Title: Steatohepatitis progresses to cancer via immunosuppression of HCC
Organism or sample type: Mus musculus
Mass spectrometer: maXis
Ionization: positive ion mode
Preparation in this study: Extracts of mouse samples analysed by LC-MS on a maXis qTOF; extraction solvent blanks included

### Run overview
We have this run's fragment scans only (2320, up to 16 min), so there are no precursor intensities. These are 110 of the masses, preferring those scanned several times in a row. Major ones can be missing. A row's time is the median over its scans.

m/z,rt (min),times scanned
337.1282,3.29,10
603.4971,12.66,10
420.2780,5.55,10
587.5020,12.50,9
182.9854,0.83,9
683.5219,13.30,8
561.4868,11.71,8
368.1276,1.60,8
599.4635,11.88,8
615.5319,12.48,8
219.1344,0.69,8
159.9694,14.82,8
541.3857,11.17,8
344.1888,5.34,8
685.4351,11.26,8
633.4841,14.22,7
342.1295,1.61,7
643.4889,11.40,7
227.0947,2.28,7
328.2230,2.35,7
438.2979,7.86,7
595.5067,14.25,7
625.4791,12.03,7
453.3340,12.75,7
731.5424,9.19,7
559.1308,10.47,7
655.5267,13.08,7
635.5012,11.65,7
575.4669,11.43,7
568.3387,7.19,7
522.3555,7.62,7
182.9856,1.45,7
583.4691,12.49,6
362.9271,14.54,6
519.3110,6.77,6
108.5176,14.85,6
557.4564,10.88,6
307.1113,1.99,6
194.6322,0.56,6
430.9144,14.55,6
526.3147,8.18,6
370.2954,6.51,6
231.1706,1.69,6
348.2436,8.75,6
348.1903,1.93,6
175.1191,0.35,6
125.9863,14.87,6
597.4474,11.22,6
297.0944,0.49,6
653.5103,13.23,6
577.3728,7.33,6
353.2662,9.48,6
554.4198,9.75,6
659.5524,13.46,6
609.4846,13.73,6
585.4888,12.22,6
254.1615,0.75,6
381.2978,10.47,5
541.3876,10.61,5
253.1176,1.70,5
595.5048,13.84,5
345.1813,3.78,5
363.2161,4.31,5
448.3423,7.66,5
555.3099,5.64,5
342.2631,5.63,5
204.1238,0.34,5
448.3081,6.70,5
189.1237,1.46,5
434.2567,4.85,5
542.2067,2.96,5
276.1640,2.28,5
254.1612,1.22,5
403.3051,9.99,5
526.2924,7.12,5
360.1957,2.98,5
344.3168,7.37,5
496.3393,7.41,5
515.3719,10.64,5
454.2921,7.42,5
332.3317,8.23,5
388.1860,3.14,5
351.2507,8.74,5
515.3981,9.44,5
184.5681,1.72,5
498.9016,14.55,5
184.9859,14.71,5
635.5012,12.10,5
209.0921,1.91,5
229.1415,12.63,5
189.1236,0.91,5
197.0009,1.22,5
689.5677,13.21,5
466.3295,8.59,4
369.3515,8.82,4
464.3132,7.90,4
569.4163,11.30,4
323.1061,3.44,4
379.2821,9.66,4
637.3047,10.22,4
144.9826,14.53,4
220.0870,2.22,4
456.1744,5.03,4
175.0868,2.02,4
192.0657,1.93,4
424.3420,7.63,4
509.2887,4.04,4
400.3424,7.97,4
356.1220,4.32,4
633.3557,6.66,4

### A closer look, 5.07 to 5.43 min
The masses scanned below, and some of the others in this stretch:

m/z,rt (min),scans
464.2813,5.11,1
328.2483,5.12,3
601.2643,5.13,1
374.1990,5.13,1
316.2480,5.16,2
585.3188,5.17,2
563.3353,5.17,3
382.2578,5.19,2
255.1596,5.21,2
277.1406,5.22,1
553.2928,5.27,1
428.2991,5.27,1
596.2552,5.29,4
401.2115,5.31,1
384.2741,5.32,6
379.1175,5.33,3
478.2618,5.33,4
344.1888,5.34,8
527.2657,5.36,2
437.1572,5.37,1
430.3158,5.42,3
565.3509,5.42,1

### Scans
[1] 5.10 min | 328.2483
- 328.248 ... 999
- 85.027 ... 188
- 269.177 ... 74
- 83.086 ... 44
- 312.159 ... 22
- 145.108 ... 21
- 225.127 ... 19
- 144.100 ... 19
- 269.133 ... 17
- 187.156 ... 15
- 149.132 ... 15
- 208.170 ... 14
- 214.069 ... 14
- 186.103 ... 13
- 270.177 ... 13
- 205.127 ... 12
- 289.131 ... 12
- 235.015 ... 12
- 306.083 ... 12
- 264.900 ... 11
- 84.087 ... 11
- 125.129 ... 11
Ion formula C18H34NO4+; adduct and structure open. Class: Fatty Acyls.
Peaks: m/z 328.248 C18H34NO4+ precursor; m/z 269.177 C15H25O4+; m/z 208.170 C13H22NO+; m/z 149.132 C11H17+; m/z 85.027 C4H5O2+; m/z 83.086 C6H11+

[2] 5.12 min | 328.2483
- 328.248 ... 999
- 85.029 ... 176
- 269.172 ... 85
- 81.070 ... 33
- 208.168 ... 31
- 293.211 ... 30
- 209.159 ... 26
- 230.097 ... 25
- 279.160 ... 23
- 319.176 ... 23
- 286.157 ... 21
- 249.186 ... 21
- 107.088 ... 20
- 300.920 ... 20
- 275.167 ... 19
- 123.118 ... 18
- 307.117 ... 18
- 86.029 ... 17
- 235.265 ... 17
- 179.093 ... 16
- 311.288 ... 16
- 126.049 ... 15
A weak lead: CAR 11:1, C18H33NO4, [M+H]+.
Peaks: m/z 328.248 C18H34NO4+ precursor; m/z 293.211 C18H29O3+; m/z 269.172 C15H25O4+; m/z 249.186 C16H25O2+; m/z 208.168 C13H22NO+; m/z 123.118 C9H15+; m/z 85.029 C4H5O2+; m/z 81.070 C6H9+

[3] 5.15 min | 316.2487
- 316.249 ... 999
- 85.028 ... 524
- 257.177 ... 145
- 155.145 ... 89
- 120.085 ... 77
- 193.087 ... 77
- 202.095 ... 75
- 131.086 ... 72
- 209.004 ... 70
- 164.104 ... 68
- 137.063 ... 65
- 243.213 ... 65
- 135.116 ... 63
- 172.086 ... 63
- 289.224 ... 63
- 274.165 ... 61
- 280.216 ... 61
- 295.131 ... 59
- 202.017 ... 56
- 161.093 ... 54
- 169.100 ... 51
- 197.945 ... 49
Ion formula C17H34NO4+; adduct and structure open. Class: Fatty Acyls.
Peaks: m/z 316.249 C17H34NO4+ precursor; m/z 257.177 C14H25O4+; m/z 169.100 C13H13+; m/z 135.116 C10H15+; m/z 131.086 C10H11+; m/z 85.028 C4H5O2+

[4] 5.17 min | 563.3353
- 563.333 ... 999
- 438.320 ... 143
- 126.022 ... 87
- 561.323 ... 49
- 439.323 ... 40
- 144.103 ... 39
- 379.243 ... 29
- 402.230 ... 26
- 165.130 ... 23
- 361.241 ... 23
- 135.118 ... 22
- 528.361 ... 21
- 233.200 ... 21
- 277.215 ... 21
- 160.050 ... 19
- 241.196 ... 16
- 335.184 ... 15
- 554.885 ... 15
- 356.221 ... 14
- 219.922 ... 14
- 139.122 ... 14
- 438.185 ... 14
Best ion formula, uncertain: C27H51N2O8S+. This scan alone may not settle the call.
Peaks: m/z 563.333 C27H51N2O8S+ precursor; m/z 402.230 C20H36NO5S+; m/z 379.243 C17H35N2O7+; m/z 361.241 C19H37O4S+; m/z 335.184 C14H27N2O7+; m/z 277.215 C18H29O2+; m/z 233.200 C15H25N2+; m/z 144.103 C7H14NO2+; m/z 139.122 C8H15N2+; m/z 135.118 C10H15+; m/z 126.022 C2H8NO3S+
Chance of each structure for C27H50N2O8S [M+H]+: C[N+](C)(C)CC(CC(=O)[O-])OC(=O)CCCCCCCC=CCCCCCCCC(=O)NCCS(=O)(=O)O (in silico): 0.11; something else: 0.89

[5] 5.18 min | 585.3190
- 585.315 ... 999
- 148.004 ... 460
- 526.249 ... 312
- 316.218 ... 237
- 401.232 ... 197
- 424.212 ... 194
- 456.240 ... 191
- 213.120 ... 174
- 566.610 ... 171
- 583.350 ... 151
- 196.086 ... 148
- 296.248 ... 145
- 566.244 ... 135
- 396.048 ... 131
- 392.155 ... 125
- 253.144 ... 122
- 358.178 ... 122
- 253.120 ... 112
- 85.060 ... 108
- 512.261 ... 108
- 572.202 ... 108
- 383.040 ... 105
Losses from the precursor: C3H9N to 526.249. Formula: undetermined. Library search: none.

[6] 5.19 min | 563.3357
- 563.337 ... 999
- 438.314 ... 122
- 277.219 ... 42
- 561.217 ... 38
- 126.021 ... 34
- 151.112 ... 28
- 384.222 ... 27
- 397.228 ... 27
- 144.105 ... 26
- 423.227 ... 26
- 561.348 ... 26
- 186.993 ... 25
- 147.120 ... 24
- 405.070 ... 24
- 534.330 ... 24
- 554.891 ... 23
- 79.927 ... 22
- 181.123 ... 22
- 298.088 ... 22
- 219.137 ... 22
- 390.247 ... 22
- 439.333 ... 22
Best ion formula, uncertain: C27H51N2O8S+. This scan alone may not settle the call.
Peaks: m/z 563.337 C27H51N2O8S+ precursor; m/z 390.247 C19H36NO7+; m/z 384.222 C20H34NO4S+; m/z 277.219 C15H33O2S+; m/z 219.137 C14H19O2+; m/z 181.123 C11H17O2+; m/z 151.112 C10H15O+; m/z 147.120 C8H19S+; m/z 126.021 C2H8NO3S+
Chance of each structure for C27H50N2O8S [M+H]+: C[N+](C)(C)CC(CC(=O)[O-])OC(=O)CCCCCCCC=CCCCCCCCC(=O)NCCS(=O)(=O)O (in silico): 0.11; something else: 0.89

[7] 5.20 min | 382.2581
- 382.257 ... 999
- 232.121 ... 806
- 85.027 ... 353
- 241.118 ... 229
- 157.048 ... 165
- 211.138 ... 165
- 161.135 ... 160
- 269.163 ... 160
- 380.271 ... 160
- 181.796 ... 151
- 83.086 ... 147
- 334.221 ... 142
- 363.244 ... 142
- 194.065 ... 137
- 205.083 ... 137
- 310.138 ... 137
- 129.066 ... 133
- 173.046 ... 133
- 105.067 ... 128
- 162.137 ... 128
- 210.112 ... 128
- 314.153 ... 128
Best ion formula, uncertain: C21H36NO5+. This scan alone may not settle the call. Much of the strong signal is not assigned to this ion.

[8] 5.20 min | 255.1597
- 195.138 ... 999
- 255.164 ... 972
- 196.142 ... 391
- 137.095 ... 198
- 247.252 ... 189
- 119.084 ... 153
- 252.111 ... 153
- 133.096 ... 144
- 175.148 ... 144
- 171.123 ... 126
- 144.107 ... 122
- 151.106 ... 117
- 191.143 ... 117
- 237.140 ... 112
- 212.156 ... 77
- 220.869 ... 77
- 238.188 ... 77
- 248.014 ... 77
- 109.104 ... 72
Losses from the precursor: C2H4O2 to 195.138, CH2O2 + H2O to 191.143. Formula: undetermined. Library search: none.

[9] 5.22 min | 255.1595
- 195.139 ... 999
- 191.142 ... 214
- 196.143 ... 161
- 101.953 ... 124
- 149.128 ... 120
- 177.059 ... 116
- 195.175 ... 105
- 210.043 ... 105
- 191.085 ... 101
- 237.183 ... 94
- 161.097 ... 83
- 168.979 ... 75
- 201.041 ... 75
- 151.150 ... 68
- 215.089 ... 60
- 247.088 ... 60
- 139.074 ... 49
Best ion formula, uncertain: C12H24NaO4+. This scan alone may not settle the call.
Peaks: m/z 195.139 C12H19O2+; m/z 191.142 C11H20NaO+

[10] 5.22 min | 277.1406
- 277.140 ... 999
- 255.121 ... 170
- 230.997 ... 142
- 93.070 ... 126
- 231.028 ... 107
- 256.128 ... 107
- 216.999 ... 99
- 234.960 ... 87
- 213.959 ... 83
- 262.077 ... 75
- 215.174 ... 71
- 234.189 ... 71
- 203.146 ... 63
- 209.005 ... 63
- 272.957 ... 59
Best ion formula, uncertain: C14H22NaO4+. This ion alone may not settle the call.

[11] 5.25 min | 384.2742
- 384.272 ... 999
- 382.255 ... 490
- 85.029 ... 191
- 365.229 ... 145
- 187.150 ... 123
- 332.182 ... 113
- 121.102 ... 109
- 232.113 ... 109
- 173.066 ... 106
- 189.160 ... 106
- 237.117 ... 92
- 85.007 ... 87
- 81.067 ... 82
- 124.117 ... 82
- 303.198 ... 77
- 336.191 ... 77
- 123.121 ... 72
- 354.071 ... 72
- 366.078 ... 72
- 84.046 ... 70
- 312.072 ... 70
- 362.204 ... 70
Best ion formula, uncertain: C21H38NO5+.

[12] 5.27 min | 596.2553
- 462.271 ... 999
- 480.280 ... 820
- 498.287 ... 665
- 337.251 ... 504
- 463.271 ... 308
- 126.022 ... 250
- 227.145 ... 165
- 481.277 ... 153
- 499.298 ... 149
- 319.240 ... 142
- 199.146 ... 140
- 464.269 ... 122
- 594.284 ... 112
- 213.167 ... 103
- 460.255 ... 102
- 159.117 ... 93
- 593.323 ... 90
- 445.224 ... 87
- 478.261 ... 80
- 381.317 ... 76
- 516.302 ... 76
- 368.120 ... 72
[M+H]+ of C26H45NO10S2; a weak lead is 3-Sulfocholyltaurine, CC(CCC(=O)NCCS(=O)(=O)O)C1CCC2C3C(O)CC4CC(OS(=O)(=O)O)CCC4(C)C3CC(O)C12C or something close to it. Class: Steroids and steroid derivatives.
Peaks: m/z 516.302 C26H46NO7S+; m/z 498.287 C26H44NO6S+; m/z 464.269 C22H42NO7S+; m/z 463.271 C23H43O7S+; m/z 381.317 C24H45OS+; m/z 368.120 C14H26NO6S2+; m/z 337.251 C24H33O+; m/z 319.240 C24H31+; m/z 227.145 C13H23OS+; m/z 213.167 C13H25S+; m/z 199.146 C15H19+; m/z 159.117 C12H15+; m/z 126.022 C2H8NO3S+
Chance of each structure for C26H45NO10S2 [M+H]+: 3-Sulfocholyltaurine, CC(CCC(=O)NCCS(=O)(=O)O)C1CCC2C3C(O)CC4CC(OS(=O)(=O)O)CCC4(C)C3CC(O)C12C: 0.32; CC(CCC(=O)NCCS(=O)(=O)O)C1CCC2C3C(OS(=O)(=O)O)CC4CC(O)CCC4(C)C3CC(O)C12C: 0.07; CC(CCC(=O)NCCS(=O)(=O)O)C1CCC2C3C(OS(=O)(=O)O)C(O)C4CC(O)CCC4(C)C3CCC12C: 0.03; something else: 0.58

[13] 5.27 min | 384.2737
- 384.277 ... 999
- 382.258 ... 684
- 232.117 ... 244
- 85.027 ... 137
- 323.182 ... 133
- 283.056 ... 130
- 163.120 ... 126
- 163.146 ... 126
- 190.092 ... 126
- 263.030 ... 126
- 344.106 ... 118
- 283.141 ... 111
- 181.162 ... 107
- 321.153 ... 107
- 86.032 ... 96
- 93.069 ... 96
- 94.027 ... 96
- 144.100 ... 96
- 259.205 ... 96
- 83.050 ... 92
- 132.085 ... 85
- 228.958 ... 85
Best ion formula, uncertain: C21H38NO5+.

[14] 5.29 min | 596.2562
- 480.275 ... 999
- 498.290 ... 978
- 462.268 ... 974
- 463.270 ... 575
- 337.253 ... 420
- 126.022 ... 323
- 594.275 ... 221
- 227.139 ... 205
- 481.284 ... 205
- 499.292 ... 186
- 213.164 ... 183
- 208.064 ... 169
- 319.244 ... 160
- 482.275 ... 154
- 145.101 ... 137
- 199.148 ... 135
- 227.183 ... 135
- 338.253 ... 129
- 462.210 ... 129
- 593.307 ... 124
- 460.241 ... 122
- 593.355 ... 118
[M+H]+ of C26H45NO10S2; a weak lead is 3-Sulfocholyltaurine, CC(CCC(=O)NCCS(=O)(=O)O)C1CCC2C3C(O)CC4CC(OS(=O)(=O)O)CCC4(C)C3CC(O)C12C or something close to it. Class: Steroids and steroid derivatives.
Peaks: m/z 498.290 C26H44NO6S+; m/z 463.270 C23H43O7S+; m/z 460.241 C19H42NO7S2+; m/z 227.183 C14H27S+; m/z 213.164 C16H21+; m/z 208.064 C7H14NO4S+; m/z 199.148 C15H19+; m/z 145.101 C11H13+; m/z 126.022 C2H8NO3S+
Chance of each structure for C26H45NO10S2 [M+H]+: 3-Sulfocholyltaurine, CC(CCC(=O)NCCS(=O)(=O)O)C1CCC2C3C(O)CC4CC(OS(=O)(=O)O)CCC4(C)C3CC(O)C12C: 0.32; CC(CCC(=O)NCCS(=O)(=O)O)C1CCC2C3C(OS(=O)(=O)O)CC4CC(O)CCC4(C)C3CC(O)C12C: 0.07; CC(CCC(=O)NCCS(=O)(=O)O)C1CCC2C3C(OS(=O)(=O)O)C(O)C4CC(O)CCC4(C)C3CCC12C: 0.03; something else: 0.58

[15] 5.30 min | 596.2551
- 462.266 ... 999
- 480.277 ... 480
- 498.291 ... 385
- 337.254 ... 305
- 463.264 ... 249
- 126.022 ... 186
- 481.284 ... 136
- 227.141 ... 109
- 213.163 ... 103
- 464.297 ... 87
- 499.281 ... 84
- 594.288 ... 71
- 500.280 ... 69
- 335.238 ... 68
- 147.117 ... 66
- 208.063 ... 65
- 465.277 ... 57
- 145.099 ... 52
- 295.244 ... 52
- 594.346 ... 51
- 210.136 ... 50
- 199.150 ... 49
[M+H]+ of C26H45NO10S2; a weak lead is 3-Sulfocholyltaurine, CC(CCC(=O)NCCS(=O)(=O)O)C1CCC2C3C(O)CC4CC(OS(=O)(=O)O)CCC4(C)C3CC(O)C12C or something close to it. Class: Steroids and steroid derivatives.
Peaks: m/z 498.291 C26H44NO6S+; m/z 227.141 C16H19O+; m/z 213.163 C16H21+; m/z 208.063 C7H14NO4S+; m/z 199.150 C12H23S+; m/z 147.117 C11H15+; m/z 126.022 C2H8NO3S+
Chance of each structure for C26H45NO10S2 [M+H]+: 3-Sulfocholyltaurine, CC(CCC(=O)NCCS(=O)(=O)O)C1CCC2C3C(O)CC4CC(OS(=O)(=O)O)CCC4(C)C3CC(O)C12C: 0.32; CC(CCC(=O)NCCS(=O)(=O)O)C1CCC2C3C(OS(=O)(=O)O)CC4CC(O)CCC4(C)C3CC(O)C12C: 0.07; CC(CCC(=O)NCCS(=O)(=O)O)C1CCC2C3C(OS(=O)(=O)O)C(O)C4CC(O)CCC4(C)C3CCC12C: 0.03; something else: 0.58

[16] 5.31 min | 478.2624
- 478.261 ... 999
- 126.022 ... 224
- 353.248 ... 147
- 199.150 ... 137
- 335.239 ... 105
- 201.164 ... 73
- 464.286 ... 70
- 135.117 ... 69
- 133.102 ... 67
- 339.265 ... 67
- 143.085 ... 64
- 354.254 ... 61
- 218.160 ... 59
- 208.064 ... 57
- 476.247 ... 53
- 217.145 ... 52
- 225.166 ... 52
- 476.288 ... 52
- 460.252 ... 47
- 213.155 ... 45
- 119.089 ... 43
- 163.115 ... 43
Ion formula C26H40NO5S+; adduct and structure open. Class: Steroids and steroid derivatives. This scan alone may not settle the call.
Peaks: m/z 478.261 C26H40NO5S+ precursor; m/z 460.252 C26H38NO4S+; m/z 339.265 C24H35O+; m/z 225.166 C14H25S+; m/z 217.145 C11H21O4+; m/z 208.064 C7H14NO4S+; m/z 201.164 C15H21+; m/z 163.115 C8H19OS+; m/z 143.085 C11H11+; m/z 135.117 C10H15+; m/z 133.102 C10H13+; m/z 126.022 C2H8NO3S+; m/z 119.089 C6H15S+

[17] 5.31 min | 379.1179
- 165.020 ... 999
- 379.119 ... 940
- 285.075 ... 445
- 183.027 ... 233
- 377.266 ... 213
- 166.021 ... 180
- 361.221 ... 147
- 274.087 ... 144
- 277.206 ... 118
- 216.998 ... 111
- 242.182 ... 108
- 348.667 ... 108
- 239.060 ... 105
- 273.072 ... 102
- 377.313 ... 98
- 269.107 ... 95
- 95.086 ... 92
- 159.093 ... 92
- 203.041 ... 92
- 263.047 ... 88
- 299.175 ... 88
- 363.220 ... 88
C22H19O6+; most likely C22H18O6 as [M+H]+. No structure assigned. This scan alone may not settle the call.
Peaks: m/z 379.119 C22H19O6+ precursor; m/z 285.075 C16H13O5+; m/z 183.027 C8H7O5+; m/z 165.020 C8H5O4+; m/z 95.086 C7H11+
Chance of each structure for C22H18O6 [M+H]+: O=C1CC(c2ccc(O)cc2)Oc2c(Cc3ccc(O)cc3)c(O)cc(O)c21: 0.22; Phelligrin A, O=C1CC(c2ccc(O)cc2)Oc2cc(O)c(Cc3ccccc3O)c(O)c21: 0.05; something else: 0.73

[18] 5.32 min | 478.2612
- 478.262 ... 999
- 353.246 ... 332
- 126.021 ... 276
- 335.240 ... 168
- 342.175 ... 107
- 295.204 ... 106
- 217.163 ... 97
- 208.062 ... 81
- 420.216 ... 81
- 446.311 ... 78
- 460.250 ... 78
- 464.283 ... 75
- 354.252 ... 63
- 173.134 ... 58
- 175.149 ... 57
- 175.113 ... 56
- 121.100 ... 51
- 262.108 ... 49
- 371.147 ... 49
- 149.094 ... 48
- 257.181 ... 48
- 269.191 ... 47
Best ion formula, uncertain: C26H40NO5S+. Class: Steroids and steroid derivatives.
Peaks: m/z 478.262 C26H40NO5S+ precursor; m/z 460.250 C26H38NO4S+; m/z 420.216 C23H34NO4S+; m/z 353.246 C24H33O2+; m/z 342.175 C17H28NO4S+; m/z 295.204 C21H27O+; m/z 217.163 C12H25OS+; m/z 175.149 C13H19+; m/z 149.094 C10H13O+; m/z 126.021 C2H8NO3S+; m/z 121.100 C9H13+

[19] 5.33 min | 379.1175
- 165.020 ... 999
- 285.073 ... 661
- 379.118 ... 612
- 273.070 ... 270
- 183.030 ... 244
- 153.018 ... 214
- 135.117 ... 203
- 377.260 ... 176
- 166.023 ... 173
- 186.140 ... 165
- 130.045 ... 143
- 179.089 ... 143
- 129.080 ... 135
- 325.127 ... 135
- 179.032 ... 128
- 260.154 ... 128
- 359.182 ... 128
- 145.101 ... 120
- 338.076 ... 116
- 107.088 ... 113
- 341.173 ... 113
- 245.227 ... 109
Best ion formula, uncertain: C22H19O6+. This scan alone may not settle the call.

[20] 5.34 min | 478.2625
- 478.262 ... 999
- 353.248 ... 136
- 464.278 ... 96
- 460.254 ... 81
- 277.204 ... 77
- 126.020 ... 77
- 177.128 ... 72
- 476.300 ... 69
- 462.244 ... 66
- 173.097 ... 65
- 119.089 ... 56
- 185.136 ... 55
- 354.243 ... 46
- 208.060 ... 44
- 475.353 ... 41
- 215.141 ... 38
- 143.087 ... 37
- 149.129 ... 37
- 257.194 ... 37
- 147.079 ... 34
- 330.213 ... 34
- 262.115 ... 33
Best ion formula, uncertain: C26H40NO5S+. This scan alone may not settle the call.
Peaks: m/z 478.262 C26H40NO5S+ precursor; m/z 460.254 C26H38NO4S+; m/z 257.194 C15H29OS+; m/z 215.141 C15H19O+; m/z 208.060 C10H10NO4+; m/z 185.136 C11H21S+; m/z 177.128 C12H17O+; m/z 173.097 C12H13O+; m/z 147.079 C10H11O+; m/z 143.087 C8H15S+; m/z 126.020 C2H8NO3S+; m/z 119.089 C6H15S+

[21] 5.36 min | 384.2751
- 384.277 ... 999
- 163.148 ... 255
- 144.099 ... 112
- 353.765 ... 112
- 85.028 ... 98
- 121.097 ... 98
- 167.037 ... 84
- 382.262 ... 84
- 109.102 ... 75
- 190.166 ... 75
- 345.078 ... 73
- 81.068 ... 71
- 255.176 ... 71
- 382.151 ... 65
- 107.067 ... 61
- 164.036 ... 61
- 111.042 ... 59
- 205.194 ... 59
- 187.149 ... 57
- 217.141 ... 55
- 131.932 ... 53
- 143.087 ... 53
Best ion formula, uncertain: C21H38NO5+.

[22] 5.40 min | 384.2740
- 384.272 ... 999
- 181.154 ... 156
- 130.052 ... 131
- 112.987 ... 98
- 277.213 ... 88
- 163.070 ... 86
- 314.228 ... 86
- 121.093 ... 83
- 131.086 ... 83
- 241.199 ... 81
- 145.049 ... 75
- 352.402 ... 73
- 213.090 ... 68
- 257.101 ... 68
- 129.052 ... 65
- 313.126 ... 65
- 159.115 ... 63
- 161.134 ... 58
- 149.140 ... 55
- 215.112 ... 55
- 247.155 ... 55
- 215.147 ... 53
Ion formula C21H38NO5+; adduct and structure open. This scan alone may not settle the call.

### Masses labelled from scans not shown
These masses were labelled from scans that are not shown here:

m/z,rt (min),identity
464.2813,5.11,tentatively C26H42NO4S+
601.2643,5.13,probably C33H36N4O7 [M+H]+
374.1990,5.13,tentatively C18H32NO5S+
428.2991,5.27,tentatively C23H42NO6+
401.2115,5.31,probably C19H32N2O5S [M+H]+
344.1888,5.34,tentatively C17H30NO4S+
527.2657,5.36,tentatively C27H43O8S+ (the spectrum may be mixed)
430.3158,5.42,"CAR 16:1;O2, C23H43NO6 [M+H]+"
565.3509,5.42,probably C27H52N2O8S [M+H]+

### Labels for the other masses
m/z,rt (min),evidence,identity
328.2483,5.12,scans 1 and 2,"tentatively CAR 11:1, C18H33NO4 [M+H]+"
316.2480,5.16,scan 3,C17H34NO4+
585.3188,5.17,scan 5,not assigned
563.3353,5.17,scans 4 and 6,tentatively C27H51N2O8S+
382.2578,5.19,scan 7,tentatively C21H36NO5+ (the spectrum may be mixed)
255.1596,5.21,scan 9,tentatively C12H24NaO4+
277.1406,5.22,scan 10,tentatively C14H22NaO4+
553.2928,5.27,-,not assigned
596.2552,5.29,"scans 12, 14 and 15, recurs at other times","tentatively 3-Sulfocholyltaurine or an isomer, C26H45NO10S2 [M+H]+ (perhaps background, or a peak's tail)"
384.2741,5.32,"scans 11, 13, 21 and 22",tentatively C21H38NO5+
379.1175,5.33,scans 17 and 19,probably C22H18O6 [M+H]+
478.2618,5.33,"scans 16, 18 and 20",probably C26H40NO5S+
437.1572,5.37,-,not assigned